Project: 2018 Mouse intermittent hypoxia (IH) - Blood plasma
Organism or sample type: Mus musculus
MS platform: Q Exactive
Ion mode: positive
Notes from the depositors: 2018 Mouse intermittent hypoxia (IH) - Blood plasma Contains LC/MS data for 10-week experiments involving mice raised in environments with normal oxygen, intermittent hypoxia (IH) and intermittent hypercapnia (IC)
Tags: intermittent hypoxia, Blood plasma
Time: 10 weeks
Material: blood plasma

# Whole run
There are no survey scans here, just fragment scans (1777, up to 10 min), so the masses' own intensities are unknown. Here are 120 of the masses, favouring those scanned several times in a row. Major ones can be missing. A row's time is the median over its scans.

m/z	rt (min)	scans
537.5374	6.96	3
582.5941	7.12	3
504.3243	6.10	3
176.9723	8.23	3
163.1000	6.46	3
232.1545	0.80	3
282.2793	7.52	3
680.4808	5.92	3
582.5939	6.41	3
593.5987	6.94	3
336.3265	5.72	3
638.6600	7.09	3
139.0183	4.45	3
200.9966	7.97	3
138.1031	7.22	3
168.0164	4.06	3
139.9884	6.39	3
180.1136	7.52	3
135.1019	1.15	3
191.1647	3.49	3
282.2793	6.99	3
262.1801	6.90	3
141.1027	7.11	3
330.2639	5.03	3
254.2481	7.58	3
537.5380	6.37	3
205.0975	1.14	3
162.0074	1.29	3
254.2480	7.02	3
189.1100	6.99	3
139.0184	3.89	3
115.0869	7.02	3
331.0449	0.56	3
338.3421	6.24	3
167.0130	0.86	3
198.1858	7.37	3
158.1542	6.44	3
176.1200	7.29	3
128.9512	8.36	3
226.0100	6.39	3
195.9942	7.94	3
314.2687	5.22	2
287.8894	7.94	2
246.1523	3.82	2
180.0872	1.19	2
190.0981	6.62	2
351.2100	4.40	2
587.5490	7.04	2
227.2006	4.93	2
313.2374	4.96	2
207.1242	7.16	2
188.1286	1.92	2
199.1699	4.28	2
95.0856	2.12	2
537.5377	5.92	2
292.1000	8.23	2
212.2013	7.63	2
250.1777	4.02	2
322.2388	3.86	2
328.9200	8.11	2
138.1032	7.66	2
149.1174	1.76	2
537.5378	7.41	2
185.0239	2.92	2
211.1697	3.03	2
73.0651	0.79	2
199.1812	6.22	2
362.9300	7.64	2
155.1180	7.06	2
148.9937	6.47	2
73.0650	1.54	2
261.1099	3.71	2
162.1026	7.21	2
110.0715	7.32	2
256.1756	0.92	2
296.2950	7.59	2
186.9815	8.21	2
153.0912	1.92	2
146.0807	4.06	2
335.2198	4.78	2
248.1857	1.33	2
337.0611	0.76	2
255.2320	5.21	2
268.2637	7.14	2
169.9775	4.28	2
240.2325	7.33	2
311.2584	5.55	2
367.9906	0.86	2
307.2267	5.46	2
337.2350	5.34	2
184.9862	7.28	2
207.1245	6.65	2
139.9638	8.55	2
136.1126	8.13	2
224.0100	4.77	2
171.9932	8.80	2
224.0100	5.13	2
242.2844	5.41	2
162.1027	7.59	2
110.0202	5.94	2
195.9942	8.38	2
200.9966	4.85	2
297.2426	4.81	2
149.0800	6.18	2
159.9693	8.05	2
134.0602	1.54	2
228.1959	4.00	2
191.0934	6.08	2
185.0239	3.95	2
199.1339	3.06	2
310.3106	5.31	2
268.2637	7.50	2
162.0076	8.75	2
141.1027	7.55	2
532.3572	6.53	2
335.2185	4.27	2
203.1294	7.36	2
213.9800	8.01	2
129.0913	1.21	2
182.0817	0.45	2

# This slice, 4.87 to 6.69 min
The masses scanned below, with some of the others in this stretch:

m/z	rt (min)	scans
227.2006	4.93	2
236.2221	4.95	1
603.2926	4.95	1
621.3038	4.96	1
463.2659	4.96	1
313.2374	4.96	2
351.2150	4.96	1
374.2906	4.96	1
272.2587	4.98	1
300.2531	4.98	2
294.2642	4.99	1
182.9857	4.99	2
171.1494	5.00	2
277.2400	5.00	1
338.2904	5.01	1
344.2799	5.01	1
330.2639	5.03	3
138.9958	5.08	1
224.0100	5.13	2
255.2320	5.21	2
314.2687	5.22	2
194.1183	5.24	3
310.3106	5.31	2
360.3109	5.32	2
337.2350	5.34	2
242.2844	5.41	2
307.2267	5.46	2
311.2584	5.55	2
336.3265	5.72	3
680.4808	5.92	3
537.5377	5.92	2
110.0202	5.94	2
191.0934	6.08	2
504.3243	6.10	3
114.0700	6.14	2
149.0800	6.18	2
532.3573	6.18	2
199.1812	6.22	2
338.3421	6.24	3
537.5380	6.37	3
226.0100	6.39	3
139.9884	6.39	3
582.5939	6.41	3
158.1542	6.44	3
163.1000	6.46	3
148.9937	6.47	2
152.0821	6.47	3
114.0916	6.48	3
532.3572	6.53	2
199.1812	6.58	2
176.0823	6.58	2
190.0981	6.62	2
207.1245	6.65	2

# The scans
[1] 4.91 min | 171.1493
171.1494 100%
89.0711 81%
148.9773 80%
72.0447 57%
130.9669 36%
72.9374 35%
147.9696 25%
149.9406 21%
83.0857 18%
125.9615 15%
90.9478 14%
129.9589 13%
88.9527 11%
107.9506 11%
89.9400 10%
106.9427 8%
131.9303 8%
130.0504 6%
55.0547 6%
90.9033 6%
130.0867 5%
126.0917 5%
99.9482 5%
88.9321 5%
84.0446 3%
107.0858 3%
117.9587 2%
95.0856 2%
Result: Ion formula C9H19N2O+; adduct and structure open. Much of the strong signal is not assigned to this ion.

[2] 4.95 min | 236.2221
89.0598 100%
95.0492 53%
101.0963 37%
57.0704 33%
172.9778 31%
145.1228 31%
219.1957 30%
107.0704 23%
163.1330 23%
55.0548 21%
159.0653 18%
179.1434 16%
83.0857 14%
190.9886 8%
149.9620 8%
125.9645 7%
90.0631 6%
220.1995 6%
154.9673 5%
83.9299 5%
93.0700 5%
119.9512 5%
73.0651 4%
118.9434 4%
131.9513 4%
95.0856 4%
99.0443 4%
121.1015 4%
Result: Likely 1-[2-(2-butoxyethoxy)ethoxy]butane, CCCCOCCOCCOCCCC (C12H26O3, [M+NH4]+). Estimated probability 0.75. Likely class: Organooxygen compounds.
Candidates for C12H26O3 [M+NH4]+, with the chance of each:
1-[2-(2-butoxyethoxy)ethoxy]butane, CCCCOCCOCCOCCCC (0.75)
none of these (0.25)
Peak formulas, by exact mass:
219.1957 = C12H27O3+ loss of NH3
163.1330 = C8H19O3+ (piece *OCCOCCOCCCC)
107.0704 = C4H11O3+ loss of C8H19N
101.0963 = C6H13O+ (piece *CCOCCCC)
93.0700 = C7H9+
83.0857 = C6H11+
73.0651 = C4H9O+ (piece *OCCCC)
57.0704 = C4H9+ (piece *CCCC)
55.0548 = C4H7+

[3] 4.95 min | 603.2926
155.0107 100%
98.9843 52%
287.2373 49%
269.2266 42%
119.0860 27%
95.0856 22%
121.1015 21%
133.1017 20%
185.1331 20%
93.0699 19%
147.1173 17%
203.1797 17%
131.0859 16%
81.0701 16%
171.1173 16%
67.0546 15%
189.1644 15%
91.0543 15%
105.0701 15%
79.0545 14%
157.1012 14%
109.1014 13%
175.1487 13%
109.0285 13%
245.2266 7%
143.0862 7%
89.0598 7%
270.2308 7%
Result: Ion formula probably C29H48O11P+. Estimated probability 0.69.
Peak formulas, by exact mass:
287.2373 = C20H31O+
269.2266 = C20H29+
245.2266 = C18H29+
203.1797 = C15H23+
189.1644 = C14H21+
185.1331 = C14H17+
175.1487 = C13H19+
171.1173 = C13H15+
157.1012 = C12H13+
155.0107 = C3H8O5P+
147.1173 = C11H15+
143.0862 = C11H11+
133.1017 = C10H13+
131.0859 = C10H11+
121.1015 = C9H13+
119.0860 = C9H11+
109.1014 = C8H13+
109.0285 = C6H5O2+
105.0701 = C8H9+
98.9843 = H4O4P+
95.0856 = C7H11+
93.0699 = C7H9+
91.0543 = C7H7+
89.0598 = C4H9O2+
81.0701 = C6H9+
79.0545 = C6H7+
67.0546 = C5H7+

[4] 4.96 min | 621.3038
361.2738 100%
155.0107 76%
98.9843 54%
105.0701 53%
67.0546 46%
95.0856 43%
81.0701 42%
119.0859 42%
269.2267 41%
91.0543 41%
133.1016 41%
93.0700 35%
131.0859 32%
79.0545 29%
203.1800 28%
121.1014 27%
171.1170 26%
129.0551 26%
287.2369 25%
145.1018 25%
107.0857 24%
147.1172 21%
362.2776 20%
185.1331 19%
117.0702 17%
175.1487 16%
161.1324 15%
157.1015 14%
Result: A weak lead: LPI 20:4, C29H49O12P, [M+H]+. Estimated probability 0.64.
Peak formulas, by exact mass:
361.2738 = C23H37O3+
287.2369 = C20H31O+
269.2267 = C20H29+
203.1800 = C15H23+
185.1331 = C14H17+
175.1487 = C13H19+
171.1170 = C13H15+
161.1324 = C12H17+
157.1015 = C12H13+
155.0107 = C3H8O5P+
147.1172 = C11H15+
145.1018 = C11H13+
133.1016 = C10H13+
131.0859 = C10H11+
129.0551 = C6H9O3+
121.1014 = C9H13+
119.0859 = C9H11+
117.0702 = C9H9+
107.0857 = C8H11+
105.0701 = C8H9+
98.9843 = H4O4P+
95.0856 = C7H11+
93.0700 = C7H9+
91.0543 = C7H7+
81.0701 = C6H9+
79.0545 = C6H7+
67.0546 = C5H7+

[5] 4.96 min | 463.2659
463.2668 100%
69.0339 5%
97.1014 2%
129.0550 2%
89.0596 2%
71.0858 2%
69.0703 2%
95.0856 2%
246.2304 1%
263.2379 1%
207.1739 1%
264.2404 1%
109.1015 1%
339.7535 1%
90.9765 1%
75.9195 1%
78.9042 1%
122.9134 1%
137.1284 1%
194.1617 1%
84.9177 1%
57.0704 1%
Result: Small ions: 129.0550 C6H9O3+, 109.1015 C8H13+, 97.1014 C7H13+, 95.0856 C7H11+, 89.0596 C4H9O2+, 71.0858 C5H11+, 69.0703 C5H9+, 69.0339 C4H5O+, 57.0704 C4H9+. Formula: undetermined. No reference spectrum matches.

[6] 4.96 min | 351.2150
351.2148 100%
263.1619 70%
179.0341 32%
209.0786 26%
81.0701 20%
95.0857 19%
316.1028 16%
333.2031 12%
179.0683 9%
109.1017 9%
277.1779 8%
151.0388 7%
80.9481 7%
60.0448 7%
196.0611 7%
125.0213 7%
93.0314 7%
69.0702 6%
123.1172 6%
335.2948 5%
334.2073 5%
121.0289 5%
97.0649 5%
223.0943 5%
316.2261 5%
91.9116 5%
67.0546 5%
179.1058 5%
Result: Ion C18H32NaO5+, likely [M+Na]+ of C18H32O5; structure open. Estimated probability 0.88.
Peak formulas, by exact mass:
351.2148 = precursor
277.1779 = C15H26NaO3+ loss of C3H6O2
263.1619 = C14H24NaO3+ loss of C4H8O2
223.0943 = C10H16NaO4+ loss of C8H16O
209.0786 = C9H14NaO4+ loss of C9H18O
179.0683 = C8H12NaO3+ loss of C10H20O2
151.0388 = C8H7O3+
125.0213 = C4H6NaO3+
123.1172 = C9H15+
121.0289 = C7H5O2+
109.1017 = C8H13+
97.0649 = C6H9O+
95.0857 = C7H11+
93.0314 = C4H6NaO+
81.0701 = C6H9+
69.0702 = C5H9+
67.0546 = C5H7+

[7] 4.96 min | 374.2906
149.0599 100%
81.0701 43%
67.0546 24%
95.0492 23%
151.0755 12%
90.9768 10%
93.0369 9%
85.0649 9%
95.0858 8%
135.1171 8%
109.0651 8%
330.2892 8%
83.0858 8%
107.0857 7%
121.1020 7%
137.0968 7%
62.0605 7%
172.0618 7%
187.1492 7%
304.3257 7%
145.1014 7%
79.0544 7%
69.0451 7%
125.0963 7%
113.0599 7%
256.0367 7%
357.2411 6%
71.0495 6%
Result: Ion formula probably C20H40NO5+. A better scan would help confirm this. Estimated probability 0.79.
Peak formulas, by exact mass:
187.1492 = C14H19+
151.0755 = C9H11O2+
149.0599 = C9H9O2+
145.1014 = C11H13+
137.0968 = C9H13O+
135.1171 = C10H15+
125.0963 = C8H13O+
121.1020 = C9H13+
113.0599 = C6H9O2+
109.0651 = C7H9O+
107.0857 = C8H11+
95.0858 = C7H11+
95.0492 = C6H7O+
85.0649 = C5H9O+
83.0858 = C6H11+
81.0701 = C6H9+
79.0544 = C6H7+
71.0495 = C4H7O+
67.0546 = C5H7+
62.0605 = C2H8NO+

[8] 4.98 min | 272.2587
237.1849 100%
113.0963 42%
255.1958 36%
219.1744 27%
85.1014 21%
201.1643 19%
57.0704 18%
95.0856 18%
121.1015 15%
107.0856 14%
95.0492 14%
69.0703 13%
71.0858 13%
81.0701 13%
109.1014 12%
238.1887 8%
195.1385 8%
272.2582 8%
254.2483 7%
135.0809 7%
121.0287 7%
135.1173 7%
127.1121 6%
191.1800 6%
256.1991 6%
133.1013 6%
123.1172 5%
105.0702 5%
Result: Ion C16H34NO2+, likely [M+NH4]+ of C16H30O2; structure open. Estimated probability 0.85.
Peak formulas, by exact mass:
272.2582 = precursor
254.2483 = C16H32NO+ loss of H2O
191.1800 = C14H23+
135.1173 = C10H15+
133.1013 = C10H13+
127.1121 = C8H15O+ loss of C8H19NO
123.1172 = C9H15+
121.1015 = C9H13+
113.0963 = C7H13O+ loss of C9H21NO
109.1014 = C8H13+
107.0856 = C8H11+
105.0702 = C8H9+
95.0856 = C7H11+
95.0492 = C6H7O+
85.1014 = C6H13+ loss of C10H21NO2
81.0701 = C6H9+
71.0858 = C5H11+
69.0703 = C5H9+
57.0704 = C4H9+

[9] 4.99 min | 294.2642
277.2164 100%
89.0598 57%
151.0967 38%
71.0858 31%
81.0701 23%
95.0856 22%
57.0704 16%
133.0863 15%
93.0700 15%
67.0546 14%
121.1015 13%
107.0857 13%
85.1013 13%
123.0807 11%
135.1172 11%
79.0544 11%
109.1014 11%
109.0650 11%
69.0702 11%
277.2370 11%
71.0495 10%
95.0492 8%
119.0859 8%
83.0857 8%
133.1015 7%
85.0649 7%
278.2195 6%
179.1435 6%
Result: Ion C15H36NO4+, likely [M+NH4]+ of C15H32O4; structure open. Estimated probability 0.94. Likely class: Organooxygen compounds.
Candidates for C15H32O4 [M+NH4]+, with the chance of each:
2-[2-(2-nonoxyethoxy)ethoxy]ethanol, CCCCCCCCCOCCOCCOCCO (0.44)
2-[2-[2-(6-methyloctoxy)ethoxy]ethoxy]ethanol, CCC(C)CCCCCOCCOCCOCCO (0.03)
none of these (0.53)
Peak formulas, by exact mass:
277.2370 = C15H33O4+ loss of NH3
151.0967 = C6H15O4+ loss of C9H21N
135.1172 = C10H15+
133.1015 = C10H13+
123.0807 = C8H11O+
121.1015 = C9H13+
119.0859 = C9H11+
109.1014 = C8H13+
109.0650 = C7H9O+
107.0857 = C8H11+
95.0856 = C7H11+
95.0492 = C6H7O+
93.0700 = C7H9+
85.1013 = C6H13+
85.0649 = C5H9O+
83.0857 = C6H11+
81.0701 = C6H9+
79.0544 = C6H7+
71.0858 = C5H11+
71.0495 = C4H7O+
69.0702 = C5H9+
67.0546 = C5H7+
57.0704 = C4H9+

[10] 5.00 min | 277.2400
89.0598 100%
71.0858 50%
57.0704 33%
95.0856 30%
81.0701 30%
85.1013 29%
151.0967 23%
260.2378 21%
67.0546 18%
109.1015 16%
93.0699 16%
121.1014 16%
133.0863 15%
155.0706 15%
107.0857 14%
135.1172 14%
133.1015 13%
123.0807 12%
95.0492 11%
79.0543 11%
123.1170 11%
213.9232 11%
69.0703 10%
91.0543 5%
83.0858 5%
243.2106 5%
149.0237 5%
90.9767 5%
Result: Small ions: 85.1013 C6H13+, 71.0858 C5H11+, 69.0703 C5H9+, 67.0546 C5H7+, 57.0704 C4H9+. Formula: undetermined. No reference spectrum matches.

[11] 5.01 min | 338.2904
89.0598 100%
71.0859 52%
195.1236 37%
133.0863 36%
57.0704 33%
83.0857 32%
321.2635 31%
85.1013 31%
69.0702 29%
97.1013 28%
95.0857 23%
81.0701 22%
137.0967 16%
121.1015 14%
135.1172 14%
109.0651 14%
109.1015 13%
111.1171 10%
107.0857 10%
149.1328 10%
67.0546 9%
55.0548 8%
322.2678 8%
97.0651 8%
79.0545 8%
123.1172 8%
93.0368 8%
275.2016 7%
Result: Ion C17H40NO5+, likely [M+NH4]+ of C17H36O5; structure open. A better scan would help confirm this. Estimated probability 0.72.
Peak formulas, by exact mass:
321.2635 = C17H37O5+ loss of NH3
195.1236 = C8H19O5+ loss of C9H21N
149.1328 = C11H17+
137.0967 = C9H13O+
135.1172 = C10H15+
123.1172 = C9H15+
121.1015 = C9H13+
111.1171 = C8H15+
109.1015 = C8H13+
109.0651 = C7H9O+
107.0857 = C8H11+
97.1013 = C7H13+
97.0651 = C6H9O+
95.0857 = C7H11+
85.1013 = C6H13+
83.0857 = C6H11+
81.0701 = C6H9+
79.0545 = C6H7+
71.0859 = C5H11+
69.0702 = C5H9+
67.0546 = C5H7+
57.0704 = C4H9+
55.0548 = C4H7+

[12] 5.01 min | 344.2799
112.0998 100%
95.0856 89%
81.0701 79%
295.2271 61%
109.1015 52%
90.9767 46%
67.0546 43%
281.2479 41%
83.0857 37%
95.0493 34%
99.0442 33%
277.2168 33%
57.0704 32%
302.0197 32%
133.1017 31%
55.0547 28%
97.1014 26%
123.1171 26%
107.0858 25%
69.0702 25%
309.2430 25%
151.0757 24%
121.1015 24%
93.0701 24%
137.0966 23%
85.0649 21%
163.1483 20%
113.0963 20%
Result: Ion C19H38NO4+, likely [M+NH4]+ of C19H34O4; structure open. Estimated probability 0.97.
Peak formulas, by exact mass:
309.2430 = C19H33O3+ loss of H2O + NH3
295.2271 = C18H31O3+
281.2479 = C18H33O2+ loss of CH5NO2
277.2168 = C18H29O2+
163.1483 = C12H19+
151.0757 = C9H11O2+
137.0966 = C9H13O+
133.1017 = C10H13+
123.1171 = C9H15+
121.1015 = C9H13+
113.0963 = C7H13O+
109.1015 = C8H13+
107.0858 = C8H11+
99.0442 = C5H7O2+
97.1014 = C7H13+
95.0856 = C7H11+
95.0493 = C6H7O+
93.0701 = C7H9+
85.0649 = C5H9O+
83.0857 = C6H11+
81.0701 = C6H9+
69.0702 = C5H9+
67.0546 = C5H7+
57.0704 = C4H9+
55.0547 = C4H7+

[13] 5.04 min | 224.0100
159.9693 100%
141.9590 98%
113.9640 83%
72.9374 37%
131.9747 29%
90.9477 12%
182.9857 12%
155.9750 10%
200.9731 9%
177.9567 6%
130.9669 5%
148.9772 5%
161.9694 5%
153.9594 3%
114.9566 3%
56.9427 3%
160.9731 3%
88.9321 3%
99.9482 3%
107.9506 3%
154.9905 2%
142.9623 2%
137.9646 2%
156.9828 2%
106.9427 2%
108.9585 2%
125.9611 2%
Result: Likely inorganic or metal-containing ion. Estimated probability 0.80.

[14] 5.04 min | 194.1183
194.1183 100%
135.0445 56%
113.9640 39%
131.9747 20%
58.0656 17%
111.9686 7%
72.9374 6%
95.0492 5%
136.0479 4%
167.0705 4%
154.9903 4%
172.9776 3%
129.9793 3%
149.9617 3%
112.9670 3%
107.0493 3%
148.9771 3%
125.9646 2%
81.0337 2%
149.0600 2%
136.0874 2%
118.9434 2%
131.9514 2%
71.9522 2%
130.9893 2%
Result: [M]+ of C11H16NO2; best candidate, uncertain: (4-carboxyphenyl)methyl-trimethylazanium, C[N+](C)(C)Cc1ccc(C(=O)O)cc1. Estimated probability 0.59.
Candidates for C11H16NO2 [M]+, with the chance of each:
(4-carboxyphenyl)methyl-trimethylazanium, C[N+](C)(C)Cc1ccc(C(=O)O)cc1 (0.59)
none of these (0.41)
Peak formulas, by exact mass:
194.1183 = precursor
135.0445 = C8H7O2+ loss of C3H9N
107.0493 = C7H7O+ loss of C4H9NO
95.0492 = C6H7O+ loss of C5H9NO
58.0656 = C3H8N+ loss of C8H8O2

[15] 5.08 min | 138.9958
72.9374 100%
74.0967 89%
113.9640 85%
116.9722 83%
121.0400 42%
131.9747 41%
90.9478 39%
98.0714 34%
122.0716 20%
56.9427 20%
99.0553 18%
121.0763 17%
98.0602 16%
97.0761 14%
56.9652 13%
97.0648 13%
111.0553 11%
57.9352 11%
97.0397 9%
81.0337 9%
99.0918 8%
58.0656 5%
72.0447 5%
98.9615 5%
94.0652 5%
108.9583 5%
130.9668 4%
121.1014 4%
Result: Formula: undetermined. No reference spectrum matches.

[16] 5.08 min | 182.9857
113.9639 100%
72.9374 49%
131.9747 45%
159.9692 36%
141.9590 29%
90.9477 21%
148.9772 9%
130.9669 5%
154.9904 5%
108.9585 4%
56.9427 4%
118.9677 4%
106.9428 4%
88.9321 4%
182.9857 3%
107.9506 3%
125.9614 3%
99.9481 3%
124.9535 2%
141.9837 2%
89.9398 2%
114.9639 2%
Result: Likely inorganic or metal-containing ion. Estimated probability 0.80.

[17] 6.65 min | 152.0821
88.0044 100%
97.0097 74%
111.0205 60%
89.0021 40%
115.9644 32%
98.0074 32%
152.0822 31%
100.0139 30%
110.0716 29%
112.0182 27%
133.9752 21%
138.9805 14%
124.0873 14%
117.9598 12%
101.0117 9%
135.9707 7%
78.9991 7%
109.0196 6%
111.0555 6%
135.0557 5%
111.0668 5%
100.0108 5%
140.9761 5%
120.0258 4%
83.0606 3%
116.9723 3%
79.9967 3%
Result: Ion formula probably C7H10N3O+. A better scan would help confirm this. Much of the strong signal is not assigned to this ion.

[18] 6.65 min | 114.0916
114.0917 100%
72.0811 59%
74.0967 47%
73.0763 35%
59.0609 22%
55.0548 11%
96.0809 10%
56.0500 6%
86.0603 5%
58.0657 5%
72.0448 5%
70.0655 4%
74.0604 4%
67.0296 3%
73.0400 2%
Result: Ion C6H12NO+, likely [M+H]+ of C6H11NO; structure open. Estimated probability 0.86.
Peak formulas, by exact mass:
114.0917 = precursor
96.0809 = C6H10N+ loss of H2O
86.0603 = C4H8NO+ loss of C2H4
74.0604 = C3H8NO+ loss of C3H4
72.0811 = C4H10N+ loss of C2H2O
72.0448 = C3H6NO+ loss of C3H6
70.0655 = C4H8N+ loss of C2H4O
58.0657 = C3H8N+ loss of C3H4O
56.0500 = C3H6N+ loss of C3H6O
55.0548 = C4H7+ loss of C2H5NO

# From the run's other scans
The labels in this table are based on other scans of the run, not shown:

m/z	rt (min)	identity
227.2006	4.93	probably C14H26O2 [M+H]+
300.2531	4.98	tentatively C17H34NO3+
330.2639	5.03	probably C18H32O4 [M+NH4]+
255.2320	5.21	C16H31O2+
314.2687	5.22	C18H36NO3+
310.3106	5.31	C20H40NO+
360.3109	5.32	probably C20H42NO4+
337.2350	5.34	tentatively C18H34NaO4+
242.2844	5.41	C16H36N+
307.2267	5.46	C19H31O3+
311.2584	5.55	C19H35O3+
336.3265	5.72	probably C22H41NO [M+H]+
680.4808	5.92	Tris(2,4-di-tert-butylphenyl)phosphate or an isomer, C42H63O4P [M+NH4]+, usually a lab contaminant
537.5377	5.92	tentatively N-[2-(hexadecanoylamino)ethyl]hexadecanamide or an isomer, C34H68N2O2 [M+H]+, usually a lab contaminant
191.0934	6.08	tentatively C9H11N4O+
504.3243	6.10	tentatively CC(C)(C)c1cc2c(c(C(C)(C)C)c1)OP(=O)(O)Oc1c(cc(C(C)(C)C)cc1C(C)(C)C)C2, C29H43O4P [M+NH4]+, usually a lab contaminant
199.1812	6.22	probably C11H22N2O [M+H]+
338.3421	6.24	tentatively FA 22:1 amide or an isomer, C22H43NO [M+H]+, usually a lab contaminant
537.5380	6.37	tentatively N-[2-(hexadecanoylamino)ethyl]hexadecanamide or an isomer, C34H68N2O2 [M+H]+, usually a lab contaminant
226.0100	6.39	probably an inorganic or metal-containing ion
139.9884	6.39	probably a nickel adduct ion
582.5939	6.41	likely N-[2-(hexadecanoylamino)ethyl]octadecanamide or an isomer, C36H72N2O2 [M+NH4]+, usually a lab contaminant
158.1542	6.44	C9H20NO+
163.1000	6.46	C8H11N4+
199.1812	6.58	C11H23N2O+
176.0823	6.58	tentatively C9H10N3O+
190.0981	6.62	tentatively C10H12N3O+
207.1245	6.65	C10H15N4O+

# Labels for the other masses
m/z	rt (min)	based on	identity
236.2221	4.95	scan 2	likely 1-[2-(2-butoxyethoxy)ethoxy]butane, C12H26O3 [M+NH4]+, usually a lab contaminant
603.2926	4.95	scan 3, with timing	probably [M+H-H2O]+ of the molecule that gives 621.3038 (tentatively LPI 20:4)
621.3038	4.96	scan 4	tentatively LPI 20:4, C29H49O12P [M+H]+
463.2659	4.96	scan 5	no label
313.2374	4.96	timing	probably [M+H]+ of the molecule that gives 330.2639 (C18H32O4)
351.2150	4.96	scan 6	probably C18H32O5 [M+Na]+
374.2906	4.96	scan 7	tentatively C20H40NO5+
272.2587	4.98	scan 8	probably C16H30O2 [M+NH4]+
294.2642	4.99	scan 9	probably C15H32O4 [M+NH4]+
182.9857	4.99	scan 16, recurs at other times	probably an inorganic or metal-containing ion (perhaps background, or a peak's tail)
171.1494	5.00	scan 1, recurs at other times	probably C9H19N2O+ (the spectrum may be mixed) (perhaps background, or a peak's tail)
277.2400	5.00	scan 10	no label
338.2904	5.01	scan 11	probably C17H36O5 [M+NH4]+
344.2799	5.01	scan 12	probably C19H34O4 [M+NH4]+
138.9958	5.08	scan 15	no label
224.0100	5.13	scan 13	probably an inorganic or metal-containing ion
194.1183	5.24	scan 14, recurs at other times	tentatively (4-carboxyphenyl)methyl-trimethylazanium, C11H16NO2 [M]+, usually a lab contaminant (perhaps background, or a peak's tail)
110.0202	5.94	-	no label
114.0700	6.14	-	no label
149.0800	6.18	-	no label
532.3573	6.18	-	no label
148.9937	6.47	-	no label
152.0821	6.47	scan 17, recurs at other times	tentatively C7H10N3O+ (the spectrum may be mixed) (perhaps background, or a peak's tail)
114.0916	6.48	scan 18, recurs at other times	probably C6H11NO [M+H]+ (perhaps background, or a peak's tail)
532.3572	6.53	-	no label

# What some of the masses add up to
- At 4.96 min, 2 masses probably come from one molecule, tentatively LPI 20:4 (C29H49O12P): 621.3038 [M+H]+ and 603.2926 [M+H-H2O]+.
- At 5.03 min, 2 masses probably come from one molecule, C18H32O4: 330.2639 [M+NH4]+ and 313.2374 [M+H]+.